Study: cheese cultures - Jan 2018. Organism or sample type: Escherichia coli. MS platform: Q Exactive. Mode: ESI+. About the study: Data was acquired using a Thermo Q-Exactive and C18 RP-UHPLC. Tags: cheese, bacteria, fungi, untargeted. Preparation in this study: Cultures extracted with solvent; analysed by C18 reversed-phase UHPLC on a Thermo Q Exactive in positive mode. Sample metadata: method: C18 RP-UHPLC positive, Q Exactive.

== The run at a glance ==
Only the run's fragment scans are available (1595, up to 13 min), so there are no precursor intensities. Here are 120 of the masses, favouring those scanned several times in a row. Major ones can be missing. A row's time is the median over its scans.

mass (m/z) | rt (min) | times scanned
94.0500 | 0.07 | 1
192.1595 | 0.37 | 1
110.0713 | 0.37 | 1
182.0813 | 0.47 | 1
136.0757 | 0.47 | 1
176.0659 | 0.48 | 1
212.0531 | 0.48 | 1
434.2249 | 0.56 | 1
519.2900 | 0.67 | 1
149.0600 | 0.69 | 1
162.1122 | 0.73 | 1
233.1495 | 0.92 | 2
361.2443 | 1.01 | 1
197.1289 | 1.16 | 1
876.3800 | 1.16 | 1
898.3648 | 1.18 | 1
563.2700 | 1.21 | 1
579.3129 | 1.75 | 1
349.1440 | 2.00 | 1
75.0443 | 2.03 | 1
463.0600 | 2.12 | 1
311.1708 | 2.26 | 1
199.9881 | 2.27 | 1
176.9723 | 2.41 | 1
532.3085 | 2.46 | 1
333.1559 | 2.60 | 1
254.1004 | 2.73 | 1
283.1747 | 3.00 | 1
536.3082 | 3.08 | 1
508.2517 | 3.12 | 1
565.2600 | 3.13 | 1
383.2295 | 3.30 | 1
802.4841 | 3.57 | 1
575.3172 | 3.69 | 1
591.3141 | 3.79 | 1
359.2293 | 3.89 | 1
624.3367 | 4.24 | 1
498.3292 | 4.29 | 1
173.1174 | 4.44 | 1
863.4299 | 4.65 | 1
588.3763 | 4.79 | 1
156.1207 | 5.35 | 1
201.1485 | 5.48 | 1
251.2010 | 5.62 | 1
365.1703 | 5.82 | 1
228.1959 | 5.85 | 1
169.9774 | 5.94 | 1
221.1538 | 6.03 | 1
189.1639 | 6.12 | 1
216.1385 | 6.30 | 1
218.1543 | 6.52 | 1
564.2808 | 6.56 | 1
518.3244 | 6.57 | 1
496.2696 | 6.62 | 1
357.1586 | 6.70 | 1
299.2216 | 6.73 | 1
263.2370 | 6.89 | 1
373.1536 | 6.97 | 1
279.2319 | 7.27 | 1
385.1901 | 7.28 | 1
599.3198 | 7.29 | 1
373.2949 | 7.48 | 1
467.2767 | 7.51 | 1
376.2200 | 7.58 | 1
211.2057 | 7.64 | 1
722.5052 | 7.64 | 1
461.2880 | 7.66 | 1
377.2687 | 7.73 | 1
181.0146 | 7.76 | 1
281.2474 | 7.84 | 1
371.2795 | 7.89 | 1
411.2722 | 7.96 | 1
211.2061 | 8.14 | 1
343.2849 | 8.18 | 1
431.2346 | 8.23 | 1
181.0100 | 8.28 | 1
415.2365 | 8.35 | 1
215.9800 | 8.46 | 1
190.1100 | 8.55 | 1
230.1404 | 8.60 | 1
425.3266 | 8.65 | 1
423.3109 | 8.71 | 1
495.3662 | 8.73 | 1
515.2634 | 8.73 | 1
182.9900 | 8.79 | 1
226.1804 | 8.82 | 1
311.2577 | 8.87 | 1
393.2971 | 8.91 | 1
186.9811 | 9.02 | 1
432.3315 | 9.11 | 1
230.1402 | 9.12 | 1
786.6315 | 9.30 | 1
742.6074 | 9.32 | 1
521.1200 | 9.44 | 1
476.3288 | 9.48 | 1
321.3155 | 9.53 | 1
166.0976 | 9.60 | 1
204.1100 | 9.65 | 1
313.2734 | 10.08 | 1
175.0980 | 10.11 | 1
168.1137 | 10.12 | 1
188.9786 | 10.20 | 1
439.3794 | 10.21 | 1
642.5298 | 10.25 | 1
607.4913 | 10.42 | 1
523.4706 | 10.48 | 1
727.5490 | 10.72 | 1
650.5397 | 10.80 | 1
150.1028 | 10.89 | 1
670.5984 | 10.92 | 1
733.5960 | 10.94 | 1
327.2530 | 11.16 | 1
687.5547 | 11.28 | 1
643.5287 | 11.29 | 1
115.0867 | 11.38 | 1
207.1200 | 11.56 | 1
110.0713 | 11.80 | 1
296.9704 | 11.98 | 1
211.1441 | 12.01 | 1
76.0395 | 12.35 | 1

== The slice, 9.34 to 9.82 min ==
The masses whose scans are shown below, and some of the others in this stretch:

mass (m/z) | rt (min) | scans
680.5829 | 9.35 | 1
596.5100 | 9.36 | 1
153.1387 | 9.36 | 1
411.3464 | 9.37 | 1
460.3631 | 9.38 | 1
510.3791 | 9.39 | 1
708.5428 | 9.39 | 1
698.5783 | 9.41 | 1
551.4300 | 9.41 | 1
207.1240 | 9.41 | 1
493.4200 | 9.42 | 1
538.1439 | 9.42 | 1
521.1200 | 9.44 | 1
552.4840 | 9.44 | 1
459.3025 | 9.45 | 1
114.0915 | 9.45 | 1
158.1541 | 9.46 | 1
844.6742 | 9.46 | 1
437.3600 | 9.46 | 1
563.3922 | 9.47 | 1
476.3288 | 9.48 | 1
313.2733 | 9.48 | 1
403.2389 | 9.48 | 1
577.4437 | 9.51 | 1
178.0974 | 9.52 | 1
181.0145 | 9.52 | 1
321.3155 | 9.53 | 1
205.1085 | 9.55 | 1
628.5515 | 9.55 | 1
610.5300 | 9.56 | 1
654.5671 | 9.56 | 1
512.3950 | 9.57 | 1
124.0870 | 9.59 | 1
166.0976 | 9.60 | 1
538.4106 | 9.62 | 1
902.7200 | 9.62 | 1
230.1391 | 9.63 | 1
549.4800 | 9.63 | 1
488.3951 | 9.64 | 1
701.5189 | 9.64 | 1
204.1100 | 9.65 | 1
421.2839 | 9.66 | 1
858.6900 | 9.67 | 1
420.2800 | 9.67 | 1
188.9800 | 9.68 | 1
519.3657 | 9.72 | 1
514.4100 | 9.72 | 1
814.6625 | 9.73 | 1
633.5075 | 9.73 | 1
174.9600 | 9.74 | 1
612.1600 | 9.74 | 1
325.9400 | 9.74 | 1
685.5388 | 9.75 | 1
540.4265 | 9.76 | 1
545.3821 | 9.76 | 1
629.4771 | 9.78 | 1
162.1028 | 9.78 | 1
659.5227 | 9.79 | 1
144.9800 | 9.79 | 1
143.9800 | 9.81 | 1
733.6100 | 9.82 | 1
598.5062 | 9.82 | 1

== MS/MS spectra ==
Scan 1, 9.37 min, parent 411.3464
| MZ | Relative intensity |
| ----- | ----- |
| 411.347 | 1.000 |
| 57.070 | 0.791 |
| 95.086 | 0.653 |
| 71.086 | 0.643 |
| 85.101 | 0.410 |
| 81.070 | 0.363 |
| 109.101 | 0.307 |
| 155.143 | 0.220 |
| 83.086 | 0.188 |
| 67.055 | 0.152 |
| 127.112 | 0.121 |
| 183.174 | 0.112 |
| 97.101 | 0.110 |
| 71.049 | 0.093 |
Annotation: Tentative composition C25H47O4+.
Annotated peaks: 57.070 C4H9+; 67.055 C5H7+; 71.049 C4H7O+; 71.086 C5H11+; 81.070 C6H9+; 83.086 C6H11+; 85.101 C6H13+; 95.086 C7H11+; 97.101 C7H13+; 109.101 C8H13+; 127.112 C8H15O+; 155.143 C10H19O+; 183.174 C12H23O+; 411.347 C25H47O4+ precursor

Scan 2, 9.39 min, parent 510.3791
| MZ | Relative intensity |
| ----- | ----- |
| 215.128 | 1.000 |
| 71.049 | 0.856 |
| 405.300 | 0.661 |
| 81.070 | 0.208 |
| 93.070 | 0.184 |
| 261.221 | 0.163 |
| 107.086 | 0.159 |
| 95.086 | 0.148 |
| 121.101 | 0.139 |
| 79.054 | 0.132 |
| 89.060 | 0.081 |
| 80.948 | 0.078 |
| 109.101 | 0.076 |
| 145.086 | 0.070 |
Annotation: Tentative composition C29H52NO6+.
Annotated peaks: 71.049 C4H7O+; 79.054 C6H7+; 81.070 C6H9+; 93.070 C7H9+; 95.086 C7H11+; 107.086 C8H11+; 109.101 C8H13+; 121.101 C9H13+; 145.086 C7H13O3+; 215.128 C11H19O4+; 261.221 C18H29O+; 405.300 C25H41O4+

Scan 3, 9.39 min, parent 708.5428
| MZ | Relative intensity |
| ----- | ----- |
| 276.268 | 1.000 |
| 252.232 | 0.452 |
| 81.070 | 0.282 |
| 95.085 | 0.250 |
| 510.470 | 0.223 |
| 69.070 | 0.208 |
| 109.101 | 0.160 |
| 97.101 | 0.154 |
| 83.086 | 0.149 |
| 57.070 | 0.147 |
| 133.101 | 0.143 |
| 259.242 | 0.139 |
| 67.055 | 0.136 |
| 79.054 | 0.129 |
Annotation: C41H74NO8+; most likely C41H73NO8 as [M+H]+. No structure assigned. Estimated probability 0.75.
Annotated peaks: 57.070 C4H9+; 67.055 C5H7+; 69.070 C5H9+; 79.054 C6H7+; 81.070 C6H9+; 83.086 C6H11+; 95.085 C7H11+; 97.101 C7H13+; 109.101 C8H13+; 133.101 C10H13+; 252.232 C16H30NO+; 259.242 C19H31+; 276.268 C19H34N+; 510.470 C35H60NO+

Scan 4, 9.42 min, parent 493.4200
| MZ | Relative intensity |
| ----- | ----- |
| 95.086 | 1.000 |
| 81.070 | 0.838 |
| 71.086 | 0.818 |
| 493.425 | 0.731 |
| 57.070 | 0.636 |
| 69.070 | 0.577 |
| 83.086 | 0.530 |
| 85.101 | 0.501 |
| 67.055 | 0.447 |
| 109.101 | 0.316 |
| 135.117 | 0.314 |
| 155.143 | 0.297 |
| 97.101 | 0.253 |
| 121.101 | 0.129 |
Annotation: Low-mass fragments fit 135.117 C10H15+, 121.101 C9H13+, 109.101 C8H13+, 97.101 C7H13+, 95.086 C7H11+, 85.101 C6H13+, 83.086 C6H11+, 81.070 C6H9+, 71.086 C5H11+, 69.070 C5H9+, 67.055 C5H7+, 57.070 C4H9+.

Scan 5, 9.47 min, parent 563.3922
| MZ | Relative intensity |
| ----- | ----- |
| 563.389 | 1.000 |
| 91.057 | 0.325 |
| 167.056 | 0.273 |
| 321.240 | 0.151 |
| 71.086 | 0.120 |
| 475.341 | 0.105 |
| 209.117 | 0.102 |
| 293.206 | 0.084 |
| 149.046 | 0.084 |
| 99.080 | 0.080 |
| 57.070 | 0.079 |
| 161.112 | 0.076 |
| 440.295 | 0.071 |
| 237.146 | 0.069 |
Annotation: Low-mass fragments fit 149.046 C6H5N4O+, 71.086 C5H11+, 57.070 C4H9+.

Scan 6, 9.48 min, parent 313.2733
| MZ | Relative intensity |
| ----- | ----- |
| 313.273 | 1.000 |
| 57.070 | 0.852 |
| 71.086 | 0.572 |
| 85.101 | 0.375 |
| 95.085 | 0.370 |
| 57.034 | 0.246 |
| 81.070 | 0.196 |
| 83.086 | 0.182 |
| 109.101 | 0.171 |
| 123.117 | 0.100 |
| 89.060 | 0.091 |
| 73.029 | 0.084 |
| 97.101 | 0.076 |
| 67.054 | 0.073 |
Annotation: Probably MG 16:0, C19H38O4, as [M+H-H2O]+. Estimated probability 0.72.
Annotated peaks: 57.034 C3H5O+; 57.070 C4H9+; 67.054 C5H7+; 71.086 C5H11+; 73.029 C3H5O2+; 81.070 C6H9+; 83.086 C6H11+; 85.101 C6H13+; 95.085 C7H11+; 97.101 C7H13+; 109.101 C8H13+; 123.117 C9H15+; 313.273 C19H37O3+ precursor

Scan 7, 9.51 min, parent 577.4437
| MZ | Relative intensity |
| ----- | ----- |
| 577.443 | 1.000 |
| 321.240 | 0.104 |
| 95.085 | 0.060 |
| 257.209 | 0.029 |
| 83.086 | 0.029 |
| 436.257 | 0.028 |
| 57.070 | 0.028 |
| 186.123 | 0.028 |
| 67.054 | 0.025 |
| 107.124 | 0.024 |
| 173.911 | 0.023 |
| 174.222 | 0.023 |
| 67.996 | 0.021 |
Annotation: C33H62NaO6+; most likely C33H62O6 as [M+Na]+. No structure assigned. Estimated probability 0.79.
Annotated peaks: 57.070 C4H9+; 67.054 C5H7+; 83.086 C6H11+; 95.085 C7H11+; 321.240 C18H34NaO3+; 577.443 C33H62NaO6+ precursor

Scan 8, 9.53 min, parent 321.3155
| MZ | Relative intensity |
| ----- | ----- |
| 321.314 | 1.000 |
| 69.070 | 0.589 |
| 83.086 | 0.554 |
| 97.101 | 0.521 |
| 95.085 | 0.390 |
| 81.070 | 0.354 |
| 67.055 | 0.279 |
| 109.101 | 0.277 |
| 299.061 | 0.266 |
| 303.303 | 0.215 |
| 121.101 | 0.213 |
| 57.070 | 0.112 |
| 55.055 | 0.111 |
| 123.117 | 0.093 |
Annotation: C22H41O+; most likely C22H42O2 as [M+H-H2O]+. No structure assigned. Estimated probability 0.83. Likely class: Fatty Acyls.
Annotated peaks: 55.055 C4H7+; 57.070 C4H9+; 67.055 C5H7+; 69.070 C5H9+; 81.070 C6H9+; 83.086 C6H11+; 95.085 C7H11+; 97.101 C7H13+; 109.101 C8H13+; 121.101 C9H13+; 123.117 C9H15+; 321.314 C22H41O+ precursor

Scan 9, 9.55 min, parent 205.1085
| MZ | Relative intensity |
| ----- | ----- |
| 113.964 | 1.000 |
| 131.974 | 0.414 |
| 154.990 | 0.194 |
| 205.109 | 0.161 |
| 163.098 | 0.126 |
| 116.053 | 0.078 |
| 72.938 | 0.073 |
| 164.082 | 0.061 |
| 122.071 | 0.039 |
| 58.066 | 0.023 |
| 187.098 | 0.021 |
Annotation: Neutral losses: C2H2O to 163.098. Low-mass fragments fit 163.098 C8H11N4+.

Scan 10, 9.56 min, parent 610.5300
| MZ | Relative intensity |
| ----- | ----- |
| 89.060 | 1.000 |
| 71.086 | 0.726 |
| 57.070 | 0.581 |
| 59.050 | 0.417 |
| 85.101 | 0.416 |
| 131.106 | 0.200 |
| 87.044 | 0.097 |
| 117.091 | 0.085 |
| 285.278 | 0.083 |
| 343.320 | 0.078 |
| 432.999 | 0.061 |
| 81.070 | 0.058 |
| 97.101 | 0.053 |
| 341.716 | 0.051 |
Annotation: Tentative formulas, best first: C39H68N3O2+ 0.64. Top candidate: [M+H]+ of C39H67N3O2. If C39H68N3O2+: assigned ions: 285.278 C18H37O2+, 131.106 C7H15O2+, 117.091 C6H13O2+, 97.101 C7H13+, 87.044 C4H7O2+, 85.101 C6H13+, 81.070 C6H9+, 71.086 C5H11+, 59.050 C3H7O+, 57.070 C4H9+.

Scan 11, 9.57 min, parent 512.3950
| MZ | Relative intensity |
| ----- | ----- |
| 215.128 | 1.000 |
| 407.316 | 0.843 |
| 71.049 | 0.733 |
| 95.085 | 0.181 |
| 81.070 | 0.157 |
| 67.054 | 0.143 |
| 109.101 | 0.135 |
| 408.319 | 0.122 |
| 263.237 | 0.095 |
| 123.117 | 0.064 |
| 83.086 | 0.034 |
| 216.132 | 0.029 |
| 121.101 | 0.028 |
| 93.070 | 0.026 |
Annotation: Tentative composition C29H54NO6+.
Annotated peaks: 67.054 C5H7+; 71.049 C4H7O+; 81.070 C6H9+; 95.085 C7H11+; 109.101 C8H13+; 123.117 C9H15+; 215.128 C11H19O4+; 263.237 C18H31O+; 407.316 C25H43O4+

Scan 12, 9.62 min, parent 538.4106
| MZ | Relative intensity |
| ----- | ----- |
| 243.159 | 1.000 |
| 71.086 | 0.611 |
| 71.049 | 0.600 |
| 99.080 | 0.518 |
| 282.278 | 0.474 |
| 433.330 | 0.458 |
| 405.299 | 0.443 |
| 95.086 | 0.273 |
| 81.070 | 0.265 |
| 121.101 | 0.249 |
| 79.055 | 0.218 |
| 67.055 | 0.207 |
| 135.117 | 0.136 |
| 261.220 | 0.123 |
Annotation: Tentative composition C31H56NO6+.
Annotated peaks: 67.055 C5H7+; 71.049 C4H7O+; 71.086 C5H11+; 79.055 C6H7+; 81.070 C6H9+; 95.086 C7H11+; 99.080 C6H11O+; 121.101 C9H13+; 135.117 C10H15+; 243.159 C13H23O4+; 261.220 C18H29O+; 405.299 C25H41O4+; 433.330 C27H45O4+

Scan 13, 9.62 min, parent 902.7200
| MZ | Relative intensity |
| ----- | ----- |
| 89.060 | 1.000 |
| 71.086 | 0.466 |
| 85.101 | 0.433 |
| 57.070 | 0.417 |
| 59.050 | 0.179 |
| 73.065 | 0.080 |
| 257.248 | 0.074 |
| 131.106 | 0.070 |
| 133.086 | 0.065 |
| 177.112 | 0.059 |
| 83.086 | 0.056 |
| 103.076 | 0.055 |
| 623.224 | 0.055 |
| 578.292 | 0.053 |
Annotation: Low-mass fragments fit 103.076 C5H11O2+, 89.060 C4H9O2+, 85.101 C6H13+, 83.086 C6H11+, 73.065 C4H9O+, 71.086 C5H11+, 59.050 C3H7O+, 57.070 C4H9+. Possible markers: 89.060 (polyethylene glycol unit).

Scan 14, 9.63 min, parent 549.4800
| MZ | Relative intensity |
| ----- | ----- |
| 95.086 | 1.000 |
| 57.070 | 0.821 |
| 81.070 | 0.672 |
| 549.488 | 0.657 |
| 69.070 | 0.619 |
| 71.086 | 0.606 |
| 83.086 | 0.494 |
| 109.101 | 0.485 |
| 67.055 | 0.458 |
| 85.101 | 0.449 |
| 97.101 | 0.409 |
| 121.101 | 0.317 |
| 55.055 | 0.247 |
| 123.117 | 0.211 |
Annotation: Low-mass fragments fit 123.117 C9H15+, 121.101 C9H13+, 109.101 C8H13+, 97.101 C7H13+, 95.086 C7H11+, 85.101 C6H13+, 83.086 C6H11+, 81.070 C6H9+, 71.086 C5H11+, 69.070 C5H9+, 67.055 C5H7+, 57.070 C4H9+, 55.055 C4H7+. Tentative formulas, best first: C37H61N2O+ 0.14; C35H66O2P+ 0.11.

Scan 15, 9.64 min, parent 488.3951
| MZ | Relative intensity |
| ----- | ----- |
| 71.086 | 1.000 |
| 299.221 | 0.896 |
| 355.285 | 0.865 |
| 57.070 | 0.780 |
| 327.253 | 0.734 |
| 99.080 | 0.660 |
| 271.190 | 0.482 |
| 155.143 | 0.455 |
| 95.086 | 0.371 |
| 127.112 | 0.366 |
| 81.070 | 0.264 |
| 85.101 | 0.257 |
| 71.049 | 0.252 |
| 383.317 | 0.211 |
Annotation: Tentative composition C27H54NO6+.
Annotated peaks: 57.070 C4H9+; 71.049 C4H7O+; 71.086 C5H11+; 81.070 C6H9+; 85.101 C6H13+; 95.086 C7H11+; 99.080 C6H11O+; 127.112 C8H15O+; 155.143 C10H19O+; 271.190 C15H27O4+; 299.221 C17H31O4+; 327.253 C19H35O4+; 355.285 C21H39O4+; 383.317 C23H43O4+

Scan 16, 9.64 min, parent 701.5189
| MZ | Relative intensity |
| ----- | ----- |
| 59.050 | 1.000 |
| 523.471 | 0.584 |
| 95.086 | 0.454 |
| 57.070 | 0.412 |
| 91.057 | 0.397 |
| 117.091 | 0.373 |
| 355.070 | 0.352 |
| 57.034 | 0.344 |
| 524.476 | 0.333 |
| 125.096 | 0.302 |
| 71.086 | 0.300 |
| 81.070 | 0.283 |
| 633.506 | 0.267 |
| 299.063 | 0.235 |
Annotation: Low-mass fragments fit 125.096 C8H13O+, 95.086 C7H11+, 81.070 C6H9+, 71.086 C5H11+, 59.050 C3H7O+, 57.070 C4H9+, 57.034 C3H5O+.

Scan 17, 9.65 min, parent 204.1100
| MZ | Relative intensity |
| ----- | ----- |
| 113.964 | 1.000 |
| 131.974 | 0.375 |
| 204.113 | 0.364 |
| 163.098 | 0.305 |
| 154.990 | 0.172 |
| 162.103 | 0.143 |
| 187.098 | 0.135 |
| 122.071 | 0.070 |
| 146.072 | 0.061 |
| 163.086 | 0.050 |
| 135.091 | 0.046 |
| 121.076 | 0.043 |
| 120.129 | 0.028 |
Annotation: Low-mass fragments fit 122.071 C6H8N3+.

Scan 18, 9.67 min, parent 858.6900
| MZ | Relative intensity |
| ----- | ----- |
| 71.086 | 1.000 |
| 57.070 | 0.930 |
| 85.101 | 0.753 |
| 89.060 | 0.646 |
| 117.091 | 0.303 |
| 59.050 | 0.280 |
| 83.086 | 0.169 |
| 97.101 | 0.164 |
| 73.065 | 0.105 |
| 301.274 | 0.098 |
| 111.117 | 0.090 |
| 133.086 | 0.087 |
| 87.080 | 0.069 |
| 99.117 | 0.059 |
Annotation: C45H96NO13+; most likely C45H92O13 as [M+NH4]+. No structure assigned. Estimated probability 0.82.
Chance of each structure for C45H92O13 [M+NH4]+: CCCCCCCCCCCCOCCOCCOCCOCCOCCOCCOCCOCCOCCOCCOCCOCCOCCCCCCCCC (in silico) (0.13); CCCCCCCCCCCCCCCOCC(C)OCC(C)OCC(C)OCC(C)OCC(C)OCC(C)OCCOCCOCCOCCOCCOCCO (0.07); something else (0.80)
Annotated peaks: 57.070 C4H9+; 59.050 C3H7O+; 71.086 C5H11+; 73.065 C4H9O+; 83.086 C6H11+; 85.101 C6H13+; 87.080 C5H11O+; 97.101 C7H13+; 99.117 C7H15+; 111.117 C8H15+; 117.091 C6H13O2+; 301.274 C18H37O3+

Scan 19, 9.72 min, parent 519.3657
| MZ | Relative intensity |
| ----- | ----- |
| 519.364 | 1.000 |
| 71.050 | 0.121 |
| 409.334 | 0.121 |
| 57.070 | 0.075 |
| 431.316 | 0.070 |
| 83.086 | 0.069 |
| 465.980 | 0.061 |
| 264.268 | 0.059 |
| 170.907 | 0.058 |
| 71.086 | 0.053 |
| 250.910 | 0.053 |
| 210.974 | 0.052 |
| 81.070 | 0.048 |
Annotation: Tentative composition C29H52NaO6+.
Annotated peaks: 57.070 C4H9+; 71.050 C4H7O+; 71.086 C5H11+; 81.070 C6H9+; 83.086 C6H11+; 431.316 C27H43O4+; 519.364 C29H52NaO6+ precursor

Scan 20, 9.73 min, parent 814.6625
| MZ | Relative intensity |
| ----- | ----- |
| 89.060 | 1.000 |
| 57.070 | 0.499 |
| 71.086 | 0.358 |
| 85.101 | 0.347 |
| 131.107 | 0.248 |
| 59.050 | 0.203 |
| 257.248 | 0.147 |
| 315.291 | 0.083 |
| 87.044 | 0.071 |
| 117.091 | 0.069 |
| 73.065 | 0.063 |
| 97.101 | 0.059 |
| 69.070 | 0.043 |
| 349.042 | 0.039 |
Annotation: Tentatively CCCCCCCCCCCCCCCCCCOCCOCCOCCCCCOCCOCCOCCOCCOCCOCCOCCOCCO or a related isomer (C43H88O12, [M+NH4]+). Estimated probability 0.51.
Annotated peaks: 57.070 C4H9+; 59.050 C3H7O+; 69.070 C5H9+; 71.086 C5H11+; 73.065 C4H9O+; 85.101 C6H13+; 87.044 C4H7O2+; 97.101 C7H13+; 117.091 C6H13O2+; 131.107 C7H15O2+; 257.248 C16H33O2+; 315.291 C19H39O3+

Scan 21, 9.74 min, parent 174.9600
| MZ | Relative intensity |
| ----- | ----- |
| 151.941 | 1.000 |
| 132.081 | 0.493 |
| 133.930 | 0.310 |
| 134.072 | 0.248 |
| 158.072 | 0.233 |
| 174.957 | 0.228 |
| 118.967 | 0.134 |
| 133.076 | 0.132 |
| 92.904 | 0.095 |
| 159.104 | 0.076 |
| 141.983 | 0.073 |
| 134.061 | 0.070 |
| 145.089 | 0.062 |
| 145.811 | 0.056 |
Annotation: Unassigned.

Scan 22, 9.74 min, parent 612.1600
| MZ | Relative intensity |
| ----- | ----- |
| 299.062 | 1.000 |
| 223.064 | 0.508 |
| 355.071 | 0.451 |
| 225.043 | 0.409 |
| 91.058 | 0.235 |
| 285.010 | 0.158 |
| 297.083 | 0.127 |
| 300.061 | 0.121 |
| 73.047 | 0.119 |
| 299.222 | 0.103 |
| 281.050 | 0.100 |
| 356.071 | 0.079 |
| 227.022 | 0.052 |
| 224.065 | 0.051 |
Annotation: Likely siloxane background ion. Estimated probability 0.95.

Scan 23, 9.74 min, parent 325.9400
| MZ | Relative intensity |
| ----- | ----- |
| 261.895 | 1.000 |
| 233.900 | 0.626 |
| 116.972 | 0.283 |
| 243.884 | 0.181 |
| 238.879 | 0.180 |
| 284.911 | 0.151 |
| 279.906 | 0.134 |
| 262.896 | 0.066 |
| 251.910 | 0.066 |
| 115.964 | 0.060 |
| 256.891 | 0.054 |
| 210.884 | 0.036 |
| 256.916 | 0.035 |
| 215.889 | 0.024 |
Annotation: Likely inorganic or metal-containing ion. Estimated probability 0.80.

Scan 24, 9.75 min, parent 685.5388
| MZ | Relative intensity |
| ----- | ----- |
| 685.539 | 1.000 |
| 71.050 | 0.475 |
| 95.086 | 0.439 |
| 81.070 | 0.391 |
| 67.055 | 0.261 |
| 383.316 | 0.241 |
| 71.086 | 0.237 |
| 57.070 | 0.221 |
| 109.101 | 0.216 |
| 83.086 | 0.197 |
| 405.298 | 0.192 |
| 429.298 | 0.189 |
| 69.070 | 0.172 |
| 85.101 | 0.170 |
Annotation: C41H74NaO6+; most likely C41H74O6 as [M+Na]+. No structure assigned. Estimated probability 1.00.
Annotated peaks: 57.070 C4H9+; 67.055 C5H7+; 69.070 C5H9+; 71.050 C4H7O+; 71.086 C5H11+; 81.070 C6H9+; 83.086 C6H11+; 85.101 C6H13+; 95.086 C7H11+; 109.101 C8H13+; 383.316 C23H43O4+; 405.298 C23H42NaO4+; 429.298 C25H42NaO4+; 685.539 C41H74NaO6+ precursor

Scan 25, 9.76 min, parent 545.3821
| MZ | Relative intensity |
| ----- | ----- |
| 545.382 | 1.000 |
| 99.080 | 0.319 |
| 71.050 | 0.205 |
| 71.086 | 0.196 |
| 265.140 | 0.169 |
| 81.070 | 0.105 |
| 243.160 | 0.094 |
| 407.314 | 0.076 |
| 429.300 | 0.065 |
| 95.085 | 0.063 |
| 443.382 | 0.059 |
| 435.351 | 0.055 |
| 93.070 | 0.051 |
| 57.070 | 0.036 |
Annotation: Tentative composition C31H54NaO6+.
Annotated peaks: 57.070 C4H9+; 71.050 C4H7O+; 71.086 C5H11+; 81.070 C6H9+; 93.070 C7H9+; 95.085 C7H11+; 99.080 C6H11O+; 243.160 C13H23O4+; 265.140 C13H22NaO4+; 429.300 C25H42NaO4+; 545.382 C31H54NaO6+ precursor

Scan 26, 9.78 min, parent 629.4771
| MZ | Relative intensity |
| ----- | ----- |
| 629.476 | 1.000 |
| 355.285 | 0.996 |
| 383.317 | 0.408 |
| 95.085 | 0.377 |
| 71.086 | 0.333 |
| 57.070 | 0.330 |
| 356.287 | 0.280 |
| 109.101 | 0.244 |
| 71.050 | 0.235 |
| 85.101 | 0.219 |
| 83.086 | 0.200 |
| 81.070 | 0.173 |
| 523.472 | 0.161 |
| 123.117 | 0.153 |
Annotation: Tentative formulas, best first: C39H65O6+ 0.81. Top candidate: [M+H]+ of C39H64O6. If C39H65O6+: assigned ions: 383.317 C23H43O4+, 355.285 C21H39O4+, 123.117 C9H15+, 109.101 C8H13+, 95.085 C7H11+, 85.101 C6H13+, 83.086 C6H11+, 81.070 C6H9+, 71.086 C5H11+, 71.050 C4H7O+, 57.070 C4H9+.

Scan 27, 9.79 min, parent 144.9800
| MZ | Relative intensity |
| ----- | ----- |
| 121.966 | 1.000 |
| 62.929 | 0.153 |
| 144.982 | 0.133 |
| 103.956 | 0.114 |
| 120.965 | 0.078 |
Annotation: Likely inorganic or metal-containing ion. Estimated probability 0.80.

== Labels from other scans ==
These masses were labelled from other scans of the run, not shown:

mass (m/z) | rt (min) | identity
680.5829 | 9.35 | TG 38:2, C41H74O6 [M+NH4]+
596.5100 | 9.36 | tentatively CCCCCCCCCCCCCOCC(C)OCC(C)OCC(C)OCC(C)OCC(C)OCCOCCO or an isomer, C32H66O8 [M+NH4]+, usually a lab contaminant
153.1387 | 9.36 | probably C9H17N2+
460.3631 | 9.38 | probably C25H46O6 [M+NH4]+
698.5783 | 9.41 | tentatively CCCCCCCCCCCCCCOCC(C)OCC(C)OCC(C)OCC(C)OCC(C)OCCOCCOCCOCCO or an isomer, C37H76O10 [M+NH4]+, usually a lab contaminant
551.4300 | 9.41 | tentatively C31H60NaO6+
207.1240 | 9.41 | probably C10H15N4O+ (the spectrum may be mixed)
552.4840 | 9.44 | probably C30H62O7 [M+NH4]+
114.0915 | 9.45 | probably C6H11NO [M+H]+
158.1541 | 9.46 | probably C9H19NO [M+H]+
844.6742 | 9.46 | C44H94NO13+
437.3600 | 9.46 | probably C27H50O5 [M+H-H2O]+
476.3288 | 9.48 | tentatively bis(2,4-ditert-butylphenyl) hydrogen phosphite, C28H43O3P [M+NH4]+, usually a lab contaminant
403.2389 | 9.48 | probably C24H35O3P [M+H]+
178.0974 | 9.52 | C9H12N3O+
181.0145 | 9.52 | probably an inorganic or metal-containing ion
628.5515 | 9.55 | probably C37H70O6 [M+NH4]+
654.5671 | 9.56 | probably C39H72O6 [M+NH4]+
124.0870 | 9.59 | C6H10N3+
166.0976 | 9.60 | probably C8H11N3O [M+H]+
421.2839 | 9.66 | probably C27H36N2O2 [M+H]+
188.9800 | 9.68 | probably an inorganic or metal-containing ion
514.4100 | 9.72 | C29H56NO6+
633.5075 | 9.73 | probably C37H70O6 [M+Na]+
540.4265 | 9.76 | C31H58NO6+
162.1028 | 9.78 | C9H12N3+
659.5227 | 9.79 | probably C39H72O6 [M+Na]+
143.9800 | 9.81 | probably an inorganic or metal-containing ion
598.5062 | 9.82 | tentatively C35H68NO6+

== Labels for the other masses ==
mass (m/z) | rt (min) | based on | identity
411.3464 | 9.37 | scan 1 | tentatively C25H47O4+
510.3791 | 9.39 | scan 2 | tentatively C29H52NO6+
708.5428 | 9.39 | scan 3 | probably C41H73NO8 [M+H]+
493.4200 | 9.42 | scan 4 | unknown
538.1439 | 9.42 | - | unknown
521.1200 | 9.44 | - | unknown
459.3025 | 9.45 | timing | probably [M+H]+ of the molecule that gives 476.3288 (C28H43O3P), usually a lab contaminant
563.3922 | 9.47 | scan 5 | unknown
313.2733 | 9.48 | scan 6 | likely MG 16:0, C19H38O4 [M+H-H2O]+
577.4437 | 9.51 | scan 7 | probably C33H62O6 [M+Na]+
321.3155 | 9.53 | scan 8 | probably C22H42O2 [M+H-H2O]+
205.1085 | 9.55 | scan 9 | unknown
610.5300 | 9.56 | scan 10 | unknown
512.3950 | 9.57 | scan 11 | tentatively C29H54NO6+
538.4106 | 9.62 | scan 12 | tentatively C31H56NO6+
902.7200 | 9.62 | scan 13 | unknown
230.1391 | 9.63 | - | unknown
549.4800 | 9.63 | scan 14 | unknown
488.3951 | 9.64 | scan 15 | tentatively C27H54NO6+
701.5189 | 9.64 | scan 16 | unknown
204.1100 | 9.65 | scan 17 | unknown
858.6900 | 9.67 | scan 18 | probably C45H92O13 [M+NH4]+
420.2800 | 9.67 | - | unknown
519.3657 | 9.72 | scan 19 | tentatively C29H52NaO6+
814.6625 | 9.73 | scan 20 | tentatively CCCCCCCCCCCCCCCCCCOCCOCCOCCCCCOCCOCCOCCOCCOCCOCCOCCOCCO or an isomer, C43H88O12 [M+NH4]+, usually a lab contaminant
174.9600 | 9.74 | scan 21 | unknown
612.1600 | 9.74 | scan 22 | probably a siloxane background ion
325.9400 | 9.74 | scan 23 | probably an inorganic or metal-containing ion
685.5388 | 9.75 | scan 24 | probably C41H74O6 [M+Na]+
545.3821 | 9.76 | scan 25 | tentatively C31H54NaO6+
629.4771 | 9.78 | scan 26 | unknown
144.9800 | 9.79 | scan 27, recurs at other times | probably an inorganic or metal-containing ion (perhaps background, or a peak's tail)
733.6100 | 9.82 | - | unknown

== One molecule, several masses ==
- At 9.48 min, 2 masses probably come from one molecule, tentatively bis(2,4-ditert-butylphenyl) hydrogen phosphite (C28H43O3P), usually a lab contaminant: 476.3288 [M+NH4]+ and 459.3025 [M+H]+.